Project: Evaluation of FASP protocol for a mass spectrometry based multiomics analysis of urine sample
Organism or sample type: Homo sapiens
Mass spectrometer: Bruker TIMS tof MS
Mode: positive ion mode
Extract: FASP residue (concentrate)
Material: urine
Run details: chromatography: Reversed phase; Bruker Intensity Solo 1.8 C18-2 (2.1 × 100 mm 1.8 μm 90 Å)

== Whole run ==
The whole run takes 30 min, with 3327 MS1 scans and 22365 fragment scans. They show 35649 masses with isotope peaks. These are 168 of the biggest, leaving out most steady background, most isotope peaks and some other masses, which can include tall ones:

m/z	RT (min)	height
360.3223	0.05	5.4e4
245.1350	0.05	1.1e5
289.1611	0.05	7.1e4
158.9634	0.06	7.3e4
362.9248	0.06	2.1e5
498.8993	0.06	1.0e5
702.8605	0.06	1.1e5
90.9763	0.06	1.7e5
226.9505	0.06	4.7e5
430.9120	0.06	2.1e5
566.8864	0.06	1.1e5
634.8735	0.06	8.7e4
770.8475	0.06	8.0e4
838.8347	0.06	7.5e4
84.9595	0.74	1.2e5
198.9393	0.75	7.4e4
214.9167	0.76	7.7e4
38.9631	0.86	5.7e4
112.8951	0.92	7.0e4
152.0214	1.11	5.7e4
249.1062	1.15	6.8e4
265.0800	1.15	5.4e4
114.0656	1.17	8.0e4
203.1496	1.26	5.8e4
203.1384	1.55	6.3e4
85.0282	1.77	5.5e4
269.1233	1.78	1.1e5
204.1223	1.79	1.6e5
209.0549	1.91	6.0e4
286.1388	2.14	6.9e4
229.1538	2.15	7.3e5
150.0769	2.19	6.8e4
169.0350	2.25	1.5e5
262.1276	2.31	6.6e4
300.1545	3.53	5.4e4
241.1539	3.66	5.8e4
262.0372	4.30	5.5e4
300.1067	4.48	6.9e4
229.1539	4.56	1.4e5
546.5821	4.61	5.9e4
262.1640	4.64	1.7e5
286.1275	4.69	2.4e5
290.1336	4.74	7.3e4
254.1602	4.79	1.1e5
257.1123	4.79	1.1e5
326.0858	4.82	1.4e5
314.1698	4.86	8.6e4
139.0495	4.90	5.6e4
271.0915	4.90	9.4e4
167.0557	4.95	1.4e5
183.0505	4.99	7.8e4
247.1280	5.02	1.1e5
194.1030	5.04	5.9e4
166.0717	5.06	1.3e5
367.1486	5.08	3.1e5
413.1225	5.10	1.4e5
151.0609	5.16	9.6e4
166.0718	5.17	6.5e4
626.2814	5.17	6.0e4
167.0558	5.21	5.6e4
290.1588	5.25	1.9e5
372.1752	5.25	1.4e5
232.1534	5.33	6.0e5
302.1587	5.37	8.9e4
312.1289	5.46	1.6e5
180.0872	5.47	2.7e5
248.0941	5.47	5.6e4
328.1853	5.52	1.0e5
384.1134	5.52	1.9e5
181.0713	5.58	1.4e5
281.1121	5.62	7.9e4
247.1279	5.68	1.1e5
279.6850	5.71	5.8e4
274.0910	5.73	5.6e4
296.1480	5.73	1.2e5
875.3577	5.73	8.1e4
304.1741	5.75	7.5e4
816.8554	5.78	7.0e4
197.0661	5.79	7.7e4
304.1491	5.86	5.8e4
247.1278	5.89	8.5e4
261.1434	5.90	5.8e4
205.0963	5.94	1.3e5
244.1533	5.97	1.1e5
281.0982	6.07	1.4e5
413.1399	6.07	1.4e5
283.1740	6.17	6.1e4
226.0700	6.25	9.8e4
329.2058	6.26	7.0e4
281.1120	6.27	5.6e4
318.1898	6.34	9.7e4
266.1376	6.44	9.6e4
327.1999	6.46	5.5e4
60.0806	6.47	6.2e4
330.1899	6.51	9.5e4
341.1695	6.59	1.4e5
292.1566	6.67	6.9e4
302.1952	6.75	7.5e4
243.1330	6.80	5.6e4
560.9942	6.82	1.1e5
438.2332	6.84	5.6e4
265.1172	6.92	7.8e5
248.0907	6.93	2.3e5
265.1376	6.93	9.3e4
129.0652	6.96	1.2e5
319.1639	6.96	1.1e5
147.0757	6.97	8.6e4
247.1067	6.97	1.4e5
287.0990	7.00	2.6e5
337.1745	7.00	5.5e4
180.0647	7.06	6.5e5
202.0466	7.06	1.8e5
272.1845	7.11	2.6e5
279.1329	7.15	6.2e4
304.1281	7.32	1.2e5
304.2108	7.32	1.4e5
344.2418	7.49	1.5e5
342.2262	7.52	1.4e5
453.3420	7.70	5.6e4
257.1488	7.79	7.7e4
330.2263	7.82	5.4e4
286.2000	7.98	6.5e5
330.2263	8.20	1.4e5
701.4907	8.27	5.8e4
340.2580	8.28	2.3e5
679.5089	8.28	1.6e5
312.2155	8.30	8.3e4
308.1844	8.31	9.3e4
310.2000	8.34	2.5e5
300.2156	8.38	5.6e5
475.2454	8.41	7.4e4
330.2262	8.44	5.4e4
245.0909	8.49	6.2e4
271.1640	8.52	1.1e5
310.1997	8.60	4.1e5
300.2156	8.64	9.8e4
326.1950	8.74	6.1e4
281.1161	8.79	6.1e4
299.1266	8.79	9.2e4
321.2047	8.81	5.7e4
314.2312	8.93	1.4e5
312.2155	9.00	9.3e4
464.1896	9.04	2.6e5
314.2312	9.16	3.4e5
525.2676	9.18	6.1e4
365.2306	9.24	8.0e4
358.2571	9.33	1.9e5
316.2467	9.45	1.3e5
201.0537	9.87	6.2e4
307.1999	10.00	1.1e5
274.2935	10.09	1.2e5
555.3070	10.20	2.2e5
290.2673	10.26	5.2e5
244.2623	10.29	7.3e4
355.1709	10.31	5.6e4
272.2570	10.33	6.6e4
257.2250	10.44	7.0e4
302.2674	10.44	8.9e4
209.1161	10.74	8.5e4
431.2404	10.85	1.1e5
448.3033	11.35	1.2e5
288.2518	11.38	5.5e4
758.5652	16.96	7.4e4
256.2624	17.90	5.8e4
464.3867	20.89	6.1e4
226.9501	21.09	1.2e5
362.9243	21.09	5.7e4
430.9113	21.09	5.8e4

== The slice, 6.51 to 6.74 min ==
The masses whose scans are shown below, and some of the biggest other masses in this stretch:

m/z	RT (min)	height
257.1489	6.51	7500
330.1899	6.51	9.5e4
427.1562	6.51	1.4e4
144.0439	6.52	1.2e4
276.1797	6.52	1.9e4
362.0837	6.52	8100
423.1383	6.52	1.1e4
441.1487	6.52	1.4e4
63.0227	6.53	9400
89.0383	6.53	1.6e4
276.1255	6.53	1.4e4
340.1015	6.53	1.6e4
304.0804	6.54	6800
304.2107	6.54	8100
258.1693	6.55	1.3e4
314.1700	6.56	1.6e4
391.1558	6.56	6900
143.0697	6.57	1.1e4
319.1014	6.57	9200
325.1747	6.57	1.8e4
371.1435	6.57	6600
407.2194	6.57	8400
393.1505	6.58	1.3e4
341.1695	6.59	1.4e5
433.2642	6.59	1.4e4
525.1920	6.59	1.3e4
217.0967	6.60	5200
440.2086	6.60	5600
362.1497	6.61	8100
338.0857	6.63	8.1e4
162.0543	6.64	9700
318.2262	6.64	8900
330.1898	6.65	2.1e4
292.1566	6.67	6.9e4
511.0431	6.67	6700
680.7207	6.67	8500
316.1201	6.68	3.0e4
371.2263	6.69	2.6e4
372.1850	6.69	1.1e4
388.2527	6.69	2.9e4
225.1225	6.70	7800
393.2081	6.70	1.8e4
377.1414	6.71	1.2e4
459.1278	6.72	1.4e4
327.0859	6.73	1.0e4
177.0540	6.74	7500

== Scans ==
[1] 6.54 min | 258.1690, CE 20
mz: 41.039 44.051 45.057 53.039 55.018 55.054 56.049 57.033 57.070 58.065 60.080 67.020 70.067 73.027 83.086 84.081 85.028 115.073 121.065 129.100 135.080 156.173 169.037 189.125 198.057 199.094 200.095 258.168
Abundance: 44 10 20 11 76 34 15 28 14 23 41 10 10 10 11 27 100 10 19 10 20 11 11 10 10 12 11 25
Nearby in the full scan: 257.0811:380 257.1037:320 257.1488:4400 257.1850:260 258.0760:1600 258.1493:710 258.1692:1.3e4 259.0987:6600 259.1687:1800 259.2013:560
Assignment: acylcarnitine; CAR 6:1; C13H23NO4; [M+H]+.
Assigned peaks:
  258.168 C13H24NO4+ precursor
  156.173 C10H22N+
  135.080 C9H11O+
  121.065 C8H9O+
  85.028 C4H5O2+
  84.081 C5H10N+
  83.086 C6H11+
  73.027 C3H5O2+
  60.080 C3H10N+
  58.065 C3H8N+
  57.070 C4H9+
  57.033 C3H5O+
  56.049 C3H6N+
  55.054 C4H7+
  55.018 C3H3O+
  53.039 C4H5+
  41.039 C3H5+

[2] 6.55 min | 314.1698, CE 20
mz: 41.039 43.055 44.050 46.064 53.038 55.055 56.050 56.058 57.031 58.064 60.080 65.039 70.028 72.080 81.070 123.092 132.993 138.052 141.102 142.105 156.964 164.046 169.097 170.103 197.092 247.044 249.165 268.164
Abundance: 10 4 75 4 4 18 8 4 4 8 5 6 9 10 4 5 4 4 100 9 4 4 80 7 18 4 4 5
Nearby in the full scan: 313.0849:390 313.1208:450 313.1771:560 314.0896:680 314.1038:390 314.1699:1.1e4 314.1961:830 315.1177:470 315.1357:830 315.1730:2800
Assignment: Tentative composition C14H24N3O5+.
Assigned peaks:
  268.164 C13H22N3O3+
  197.092 C9H13N2O3+
  169.097 C8H13N2O2+
  141.102 C7H13N2O+
  72.080 C4H10N+
  70.028 C3H4NO+
  65.039 C5H5+
  60.080 C3H10N+
  58.064 C3H8N+
  56.050 C3H6N+
  55.055 C4H7+
  46.064 C2H8N+
  44.050 C2H6N+
  41.039 C3H5+

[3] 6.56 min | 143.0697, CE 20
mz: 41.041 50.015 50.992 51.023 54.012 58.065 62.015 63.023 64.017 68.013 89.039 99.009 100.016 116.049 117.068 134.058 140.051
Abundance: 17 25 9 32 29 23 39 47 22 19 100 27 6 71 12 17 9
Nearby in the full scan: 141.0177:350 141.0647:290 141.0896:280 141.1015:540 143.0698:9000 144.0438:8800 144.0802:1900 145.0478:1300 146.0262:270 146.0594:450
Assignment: C7H11O3+; most likely C7H10O3 as [M+H]+. No structure assigned.
Assigned peaks:
  89.039 C7H5+
  63.023 C5H3+
  51.023 C4H3+
  50.015 C4H2+•

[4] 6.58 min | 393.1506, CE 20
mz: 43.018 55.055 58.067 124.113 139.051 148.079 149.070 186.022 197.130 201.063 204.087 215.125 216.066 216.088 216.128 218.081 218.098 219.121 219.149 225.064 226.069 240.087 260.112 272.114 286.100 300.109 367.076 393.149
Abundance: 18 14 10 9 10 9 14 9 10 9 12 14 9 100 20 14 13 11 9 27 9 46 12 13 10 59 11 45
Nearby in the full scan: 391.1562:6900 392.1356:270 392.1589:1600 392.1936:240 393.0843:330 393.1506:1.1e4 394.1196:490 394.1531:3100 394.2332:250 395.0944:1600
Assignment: By mass alone: 43.018 C2H3O+.

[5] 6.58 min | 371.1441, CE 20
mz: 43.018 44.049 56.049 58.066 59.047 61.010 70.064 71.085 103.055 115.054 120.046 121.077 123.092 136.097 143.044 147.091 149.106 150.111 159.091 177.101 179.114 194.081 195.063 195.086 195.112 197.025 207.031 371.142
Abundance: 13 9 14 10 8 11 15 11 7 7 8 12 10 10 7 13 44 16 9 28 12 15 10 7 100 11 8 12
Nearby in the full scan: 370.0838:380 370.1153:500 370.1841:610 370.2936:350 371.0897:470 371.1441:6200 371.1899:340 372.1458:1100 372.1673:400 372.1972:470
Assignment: Mass differences fit C6H8O6 to 195.112. By mass alone: 159.091 C10H11N2+, 147.091 C9H11N2+, 136.097 C5H14NO3+, 123.092 C7H11N2+, 115.054 C9H7+, 71.085 C5H11+, 70.064 C4H8N+, 58.066 C3H8N+, 56.049 C3H6N+, 44.049 C2H6N+, 43.018 C2H3O+.

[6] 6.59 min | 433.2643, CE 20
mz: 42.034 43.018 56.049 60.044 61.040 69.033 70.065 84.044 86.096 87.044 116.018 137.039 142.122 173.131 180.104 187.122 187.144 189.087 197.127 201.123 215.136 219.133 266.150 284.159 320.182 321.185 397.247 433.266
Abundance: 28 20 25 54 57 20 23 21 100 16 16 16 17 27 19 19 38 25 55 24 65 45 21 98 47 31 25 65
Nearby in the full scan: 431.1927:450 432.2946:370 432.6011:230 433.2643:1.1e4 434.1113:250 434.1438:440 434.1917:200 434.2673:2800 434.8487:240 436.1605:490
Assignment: Tentative composition C19H37N4O7+. This scan alone may not settle the call.
Assigned peaks:
  433.266 C19H37N4O7+ precursor
  284.159 C13H22N3O4+
  266.150 C15H22O4+•
  219.133 C9H19N2O4+
  201.123 C9H17N2O3+
  197.127 C10H17N2O2+
  189.087 C7H13N2O4+
  187.144 C9H19N2O2+
  187.122 C12H15N2+
  173.131 C13H17+
  142.122 C8H16NO+
  87.044 C4H7O2+
  86.096 C5H12N+
  84.044 C4H6NO+
  70.065 C4H8N+
  69.033 C4H5O+
  60.044 C2H6NO+
  56.049 C3H6N+
  43.018 C2H3O+
  42.034 C2H4N+

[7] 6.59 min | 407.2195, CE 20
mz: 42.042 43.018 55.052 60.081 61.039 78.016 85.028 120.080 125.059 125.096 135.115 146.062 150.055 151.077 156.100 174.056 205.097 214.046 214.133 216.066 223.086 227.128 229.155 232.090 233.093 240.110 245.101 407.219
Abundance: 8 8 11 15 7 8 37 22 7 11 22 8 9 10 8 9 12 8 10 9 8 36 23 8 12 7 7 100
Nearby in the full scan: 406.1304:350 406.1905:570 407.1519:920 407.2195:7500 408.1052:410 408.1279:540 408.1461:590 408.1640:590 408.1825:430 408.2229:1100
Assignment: By mass alone: 125.096 C8H13O+, 125.059 C7H9O2+, 120.080 C8H10N+, 85.028 C4H5O2+, 60.081 C3H10N+, 43.018 C2H3O+. Often a marker: 120.080 (phenylalanine immonium), 85.028 (the acylcarnitine marker); isomers are possible.

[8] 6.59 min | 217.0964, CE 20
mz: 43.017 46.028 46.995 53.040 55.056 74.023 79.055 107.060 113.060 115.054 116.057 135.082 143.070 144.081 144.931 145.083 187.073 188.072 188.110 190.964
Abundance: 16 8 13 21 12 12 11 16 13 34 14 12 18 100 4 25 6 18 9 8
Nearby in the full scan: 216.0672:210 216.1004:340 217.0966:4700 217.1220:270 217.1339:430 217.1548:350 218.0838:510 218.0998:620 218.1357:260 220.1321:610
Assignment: The ion is C12H13N2O2+. Likely class: Indoles and derivatives.
Candidates for C12H12N2O2 [M+H]+, with the chance of each:
  N-[2-(1H-indol-3-yl)ethyl]-2-oxoacetamide, O=CC(=O)NCCc1c[nH]c2ccccc12 10%
  none of these 90%
Assigned peaks:
  144.081 C10H10N+
  115.054 C9H7+
  113.060 C6H9O2+
  107.060 C6H7N2+
  74.023 C2H4NO2+
  46.028 CH4NO+
  43.017 C2H3O+

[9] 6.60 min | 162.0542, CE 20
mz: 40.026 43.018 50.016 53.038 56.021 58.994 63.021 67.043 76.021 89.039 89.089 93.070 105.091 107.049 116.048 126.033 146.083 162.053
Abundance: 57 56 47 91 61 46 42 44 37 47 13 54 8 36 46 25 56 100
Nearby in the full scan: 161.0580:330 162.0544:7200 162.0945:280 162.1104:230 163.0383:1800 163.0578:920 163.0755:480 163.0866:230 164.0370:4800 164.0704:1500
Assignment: The ion is C9H8NO2+. Possibly formed in the source.

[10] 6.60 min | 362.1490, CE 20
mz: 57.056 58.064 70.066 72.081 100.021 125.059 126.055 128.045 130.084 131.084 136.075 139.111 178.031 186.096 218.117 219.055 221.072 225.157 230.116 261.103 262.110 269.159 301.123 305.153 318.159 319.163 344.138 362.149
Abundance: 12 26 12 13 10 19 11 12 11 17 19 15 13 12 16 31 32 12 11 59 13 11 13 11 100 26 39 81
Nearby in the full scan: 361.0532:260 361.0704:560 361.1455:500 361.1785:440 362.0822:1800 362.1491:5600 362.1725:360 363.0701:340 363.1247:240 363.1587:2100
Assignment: Likely Levofloxacin, CC1COc2c(N3CCN(C)CC3)c(F)cc3c(=O)c(C(=O)O)cn1c23 (C18H20FN3O4, [M+H]+). Likely class: Quinolines and derivatives.
Candidates for C18H20FN3O4 [M+H]+, with the chance of each:
  Levofloxacin, CC1COc2c(N3CCN(C)CC3)c(F)cc3c(=O)c(C(=O)O)cn1c23 78%
  CC1COc2c(N3CCN(C)CC3)c(F)cc3cc(C(=O)O)c(=O)n1c23 4%
  COc1c(N2CCNCC2)c(F)cc2c(=O)c(C(=O)O)cn(C3CC3)c12 4%
  CC1COc2c(N3CCN(C)CC3)c(F)cn3c(=O)c(C(=O)O)cc1c23 3%
  none of these 11%
Assigned peaks:
  362.149 C18H21FN3O4+ precursor
  344.138 C18H19FN3O3+
  318.159 C17H21FN3O2+
  305.153 C16H20FN3O2+•
  261.103 C14H14FN2O2+
  230.116 C14H16NO2+
  219.055 C11H8FN2O2+
  139.111 C9H15O+
  136.075 C8H10NO+
  131.084 C10H11+
  128.045 C4H6N3O2+
  72.081 C4H10N+
  58.064 C3H8N+

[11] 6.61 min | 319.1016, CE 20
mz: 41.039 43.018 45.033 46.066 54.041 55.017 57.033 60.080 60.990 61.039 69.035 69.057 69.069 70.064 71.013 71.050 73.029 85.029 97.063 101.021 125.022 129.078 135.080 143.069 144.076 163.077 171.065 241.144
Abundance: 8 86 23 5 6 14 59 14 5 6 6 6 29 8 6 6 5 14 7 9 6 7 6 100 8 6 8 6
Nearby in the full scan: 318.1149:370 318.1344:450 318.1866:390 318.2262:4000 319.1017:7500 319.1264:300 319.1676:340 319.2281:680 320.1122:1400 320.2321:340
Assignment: By mass alone: 171.065 C8H11O4+, 144.076 C5H10N3O2+, 85.029 C4H5O2+, 71.013 C3H3O2+, 70.064 C4H8N+, 60.080 C3H10N+, 57.033 C3H5O+, 55.017 C3H3O+, 45.033 C2H5O+, 43.018 C2H3O+.

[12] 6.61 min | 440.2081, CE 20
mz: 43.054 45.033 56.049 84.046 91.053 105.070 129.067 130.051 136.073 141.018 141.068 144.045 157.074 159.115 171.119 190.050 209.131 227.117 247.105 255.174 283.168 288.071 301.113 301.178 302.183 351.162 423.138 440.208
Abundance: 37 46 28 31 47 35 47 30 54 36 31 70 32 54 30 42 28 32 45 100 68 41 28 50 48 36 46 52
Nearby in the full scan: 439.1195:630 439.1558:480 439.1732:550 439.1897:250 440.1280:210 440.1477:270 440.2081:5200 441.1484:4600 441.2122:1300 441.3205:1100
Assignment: By mass alone: 141.018 C6H5O4+, 56.049 C3H6N+, 45.033 C2H5O+, 43.054 C3H7+.

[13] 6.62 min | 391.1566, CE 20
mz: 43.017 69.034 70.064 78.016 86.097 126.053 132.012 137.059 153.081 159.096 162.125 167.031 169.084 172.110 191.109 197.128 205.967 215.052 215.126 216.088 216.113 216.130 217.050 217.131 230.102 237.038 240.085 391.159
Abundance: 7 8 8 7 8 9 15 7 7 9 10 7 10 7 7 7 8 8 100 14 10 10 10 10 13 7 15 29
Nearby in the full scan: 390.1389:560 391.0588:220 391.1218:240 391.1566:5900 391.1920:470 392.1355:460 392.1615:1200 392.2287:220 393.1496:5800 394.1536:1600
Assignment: Mass differences fit C6H8O6 to 215.126. By mass alone: 86.097 C5H12N+.

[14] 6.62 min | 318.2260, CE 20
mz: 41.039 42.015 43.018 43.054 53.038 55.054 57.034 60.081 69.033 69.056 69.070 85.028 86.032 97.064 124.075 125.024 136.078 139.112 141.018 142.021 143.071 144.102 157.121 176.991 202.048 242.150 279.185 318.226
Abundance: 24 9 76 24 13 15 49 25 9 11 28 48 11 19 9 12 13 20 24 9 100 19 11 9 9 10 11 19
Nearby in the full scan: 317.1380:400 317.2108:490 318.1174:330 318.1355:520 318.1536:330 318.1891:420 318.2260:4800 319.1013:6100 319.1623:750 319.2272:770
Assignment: Level 3: CAR 9:0;O | C16H31NO5 | [M+H]+.
Assigned peaks:
  318.226 C16H32NO5+ precursor
  157.121 C9H17O2+
  144.102 C7H14NO2+
  143.071 C7H11O3+
  141.018 C6H5O4+
  139.112 C9H15O+
  125.024 C6H5O3+
  124.075 C7H10NO+
  97.064 C6H9O+
  85.028 C4H5O2+
  69.070 C5H9+
  69.033 C4H5O+
  60.081 C3H10N+
  57.034 C3H5O+
  55.054 C4H7+
  53.038 C4H5+
  43.054 C3H7+
  43.018 C2H3O+
  41.039 C3H5+

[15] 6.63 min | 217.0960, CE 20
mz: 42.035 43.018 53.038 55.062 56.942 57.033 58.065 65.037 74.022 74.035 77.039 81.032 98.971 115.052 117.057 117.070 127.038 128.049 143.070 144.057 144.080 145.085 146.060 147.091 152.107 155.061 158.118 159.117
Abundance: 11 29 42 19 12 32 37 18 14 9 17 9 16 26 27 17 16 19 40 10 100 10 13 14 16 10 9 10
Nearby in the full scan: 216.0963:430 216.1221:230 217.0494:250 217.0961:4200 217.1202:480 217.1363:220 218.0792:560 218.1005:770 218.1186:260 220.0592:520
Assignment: The ion is C12H13N2O2+.
Assigned peaks:
  147.091 C9H11N2+
  146.060 C9H8NO+
  144.080 C10H10N+
  144.057 C10H8O+•
  128.049 C9H6N+
  117.070 C9H9+
  117.057 C8H7N+•
  81.032 C5H5O+
  77.039 C6H5+
  65.037 C5H5+
  58.065 C3H8N+
  57.033 C3H5O+
  53.038 C4H5+
  43.018 C2H3O+
  42.035 C2H4N+

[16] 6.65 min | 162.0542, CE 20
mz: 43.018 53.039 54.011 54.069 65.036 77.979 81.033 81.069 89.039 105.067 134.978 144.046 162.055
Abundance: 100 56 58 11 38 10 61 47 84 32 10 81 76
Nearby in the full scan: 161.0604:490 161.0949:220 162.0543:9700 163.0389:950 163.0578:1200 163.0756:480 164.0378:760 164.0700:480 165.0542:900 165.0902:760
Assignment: The ion is C9H8NO2+.
Assigned peaks:
  162.055 C9H8NO2+ precursor
  89.039 C7H5+
  81.033 C5H5O+
  53.039 C4H5+
  43.018 C2H3O+

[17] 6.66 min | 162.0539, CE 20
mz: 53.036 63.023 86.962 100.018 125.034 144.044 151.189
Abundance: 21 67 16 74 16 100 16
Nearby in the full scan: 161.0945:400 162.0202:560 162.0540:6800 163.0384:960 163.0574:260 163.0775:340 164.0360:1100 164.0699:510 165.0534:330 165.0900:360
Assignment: Tentative composition C9H8NO2+.
Assigned peaks:
  144.044 C9H6NO+
  63.023 C5H3+

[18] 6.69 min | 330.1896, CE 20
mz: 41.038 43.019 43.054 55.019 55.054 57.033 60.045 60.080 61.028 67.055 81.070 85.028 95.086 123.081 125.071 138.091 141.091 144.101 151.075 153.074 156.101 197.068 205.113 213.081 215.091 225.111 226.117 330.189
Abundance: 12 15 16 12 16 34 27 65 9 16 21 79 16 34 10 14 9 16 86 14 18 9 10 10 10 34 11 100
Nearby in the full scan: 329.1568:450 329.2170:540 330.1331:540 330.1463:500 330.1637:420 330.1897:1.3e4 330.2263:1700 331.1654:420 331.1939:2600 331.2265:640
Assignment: Level 3: CAR 9:2;O2 | C16H27NO6 | [M+H]+.
Assigned peaks:
  330.189 C16H28NO6+ precursor
  225.111 C12H17O4+
  215.091 C10H15O5+
  197.068 C9H11NO4+•
  156.101 C8H14NO2+
  153.074 C5H13O5+
  151.075 C9H11O2+
  144.101 C7H14NO2+
  141.091 C8H13O2+
  138.091 C8H12NO+
  123.081 C8H11O+
  95.086 C7H11+
  85.028 C4H5O2+
  81.070 C6H9+
  67.055 C5H7+
  61.028 C2H5O2+
  60.080 C3H10N+
  60.045 C2H6NO+
  57.033 C3H5O+
  55.054 C4H7+
  43.054 C3H7+
  41.038 C3H5+

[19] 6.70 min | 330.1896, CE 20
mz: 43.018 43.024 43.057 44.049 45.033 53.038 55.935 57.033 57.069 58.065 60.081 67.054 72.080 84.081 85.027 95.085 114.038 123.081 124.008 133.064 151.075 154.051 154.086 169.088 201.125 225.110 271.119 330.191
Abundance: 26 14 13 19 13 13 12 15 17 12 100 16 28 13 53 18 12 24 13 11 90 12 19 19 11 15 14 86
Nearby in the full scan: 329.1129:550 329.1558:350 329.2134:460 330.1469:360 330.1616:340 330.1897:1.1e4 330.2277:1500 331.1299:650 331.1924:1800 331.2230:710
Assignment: [M+H]+ of CAR 9:2;O2, C16H27NO6 (rule-based lipid annotation).
Assigned peaks:
  330.191 C16H28NO6+ precursor
  225.110 C12H17O4+
  169.088 C12H11N+•
  154.086 C8H12NO2+
  151.075 C9H11O2+
  133.064 C9H9O+
  123.081 C8H11O+
  95.085 C7H11+
  84.081 C5H10N+
  72.080 C4H10N+
  67.054 C5H7+
  60.081 C3H10N+
  58.065 C3H8N+
  57.069 C4H9+
  57.033 C3H5O+
  53.038 C4H5+
  45.033 C2H5O+
  44.049 C2H6N+
  43.018 C2H3O+

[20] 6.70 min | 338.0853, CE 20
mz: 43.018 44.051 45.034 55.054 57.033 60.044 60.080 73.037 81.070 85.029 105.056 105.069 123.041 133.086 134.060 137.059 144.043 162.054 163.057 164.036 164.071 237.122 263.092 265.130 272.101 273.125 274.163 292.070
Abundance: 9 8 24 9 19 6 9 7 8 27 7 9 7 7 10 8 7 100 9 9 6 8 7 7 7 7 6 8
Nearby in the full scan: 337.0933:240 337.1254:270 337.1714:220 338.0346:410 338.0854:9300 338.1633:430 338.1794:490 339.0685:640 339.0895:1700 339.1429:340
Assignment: Tentative composition C15H16NO8+.
Assigned peaks:
  164.071 C9H10NO2+
  162.054 C9H8NO2+
  144.043 C9H6NO+
  137.059 C8H9O2+
  134.060 C8H8NO+
  105.069 C8H9+
  85.029 C4H5O2+
  81.070 C6H9+
  60.080 C3H10N+
  60.044 C2H6NO+
  57.033 C3H5O+
  55.054 C4H7+
  45.034 C2H5O+
  43.018 C2H3O+

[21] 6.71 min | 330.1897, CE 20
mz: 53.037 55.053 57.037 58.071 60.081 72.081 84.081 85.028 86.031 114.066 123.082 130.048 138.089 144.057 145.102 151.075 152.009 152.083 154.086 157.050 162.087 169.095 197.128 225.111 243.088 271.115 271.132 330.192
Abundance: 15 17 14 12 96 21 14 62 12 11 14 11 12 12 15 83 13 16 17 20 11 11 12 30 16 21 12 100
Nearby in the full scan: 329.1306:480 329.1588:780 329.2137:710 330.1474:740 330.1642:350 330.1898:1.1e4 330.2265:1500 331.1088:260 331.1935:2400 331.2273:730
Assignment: Level 3: CAR 9:2;O2 | C16H27NO6 | [M+H]+.
Assigned peaks:
  330.192 C16H28NO6+ precursor
  225.111 C12H17O4+
  157.050 C7H9O4+
  154.086 C8H12NO2+
  152.083 C9H12O2+•
  152.009 C7H4O4+•
  151.075 C9H11O2+
  144.057 C10H8O+•
  85.028 C4H5O2+
  84.081 C5H10N+
  72.081 C4H10N+
  60.081 C3H10N+

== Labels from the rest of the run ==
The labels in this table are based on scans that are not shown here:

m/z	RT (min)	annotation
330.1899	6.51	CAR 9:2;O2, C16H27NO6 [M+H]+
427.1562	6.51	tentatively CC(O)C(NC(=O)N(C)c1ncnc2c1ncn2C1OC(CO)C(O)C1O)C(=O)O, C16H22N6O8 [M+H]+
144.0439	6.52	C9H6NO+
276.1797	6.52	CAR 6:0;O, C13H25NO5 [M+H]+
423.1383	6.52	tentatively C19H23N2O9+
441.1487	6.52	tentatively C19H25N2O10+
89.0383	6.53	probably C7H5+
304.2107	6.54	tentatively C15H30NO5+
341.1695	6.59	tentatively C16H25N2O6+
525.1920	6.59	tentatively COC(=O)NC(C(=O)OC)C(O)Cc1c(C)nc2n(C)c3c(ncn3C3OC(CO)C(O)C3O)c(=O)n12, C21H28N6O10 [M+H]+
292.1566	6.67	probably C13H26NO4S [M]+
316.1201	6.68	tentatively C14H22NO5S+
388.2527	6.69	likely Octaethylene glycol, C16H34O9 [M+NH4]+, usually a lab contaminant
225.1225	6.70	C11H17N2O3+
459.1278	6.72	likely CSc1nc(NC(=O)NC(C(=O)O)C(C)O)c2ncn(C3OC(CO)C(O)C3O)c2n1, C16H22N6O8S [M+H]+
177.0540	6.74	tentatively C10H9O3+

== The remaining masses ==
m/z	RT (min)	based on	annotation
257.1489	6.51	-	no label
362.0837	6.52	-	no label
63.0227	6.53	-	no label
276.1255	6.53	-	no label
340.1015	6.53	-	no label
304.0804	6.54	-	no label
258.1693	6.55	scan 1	CAR 6:1, C13H23NO4 [M+H]+
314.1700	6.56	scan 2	tentatively C14H24N3O5+
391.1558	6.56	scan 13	no label
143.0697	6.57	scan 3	probably C7H10O3 [M+H]+
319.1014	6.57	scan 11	no label
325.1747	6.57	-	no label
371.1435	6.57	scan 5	no label
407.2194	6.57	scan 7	no label
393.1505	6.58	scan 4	no label
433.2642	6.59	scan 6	tentatively C19H37N4O7+
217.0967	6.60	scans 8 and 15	C12H13N2O2+
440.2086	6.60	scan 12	no label
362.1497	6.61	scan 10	likely Levofloxacin, C18H20FN3O4 [M+H]+
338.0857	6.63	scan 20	tentatively C15H16NO8+
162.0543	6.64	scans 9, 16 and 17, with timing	C9H8NO2+, probably an in-source fragment of the molecule that gives 338.0857 (tentatively C15H16NO8+)
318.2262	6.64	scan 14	CAR 9:0;O, C16H31NO5 [M+H]+
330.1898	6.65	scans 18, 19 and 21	CAR 9:2;O2, C16H27NO6 [M+H]+
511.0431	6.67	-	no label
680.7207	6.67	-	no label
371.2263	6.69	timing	probably [M+H]+ of the molecule that gives 388.2527 (likely Octaethylene glycol), usually a lab contaminant
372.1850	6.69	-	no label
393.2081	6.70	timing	probably [M+Na]+ of the molecule that gives 388.2527 (likely Octaethylene glycol), usually a lab contaminant
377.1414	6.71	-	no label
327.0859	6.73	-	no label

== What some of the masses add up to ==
- At 6.69 min, 3 masses probably come from one molecule, likely Octaethylene glycol (C16H34O9), usually a lab contaminant: 388.2527 [M+NH4]+, 371.2263 [M+H]+ and 393.2081 [M+Na]+.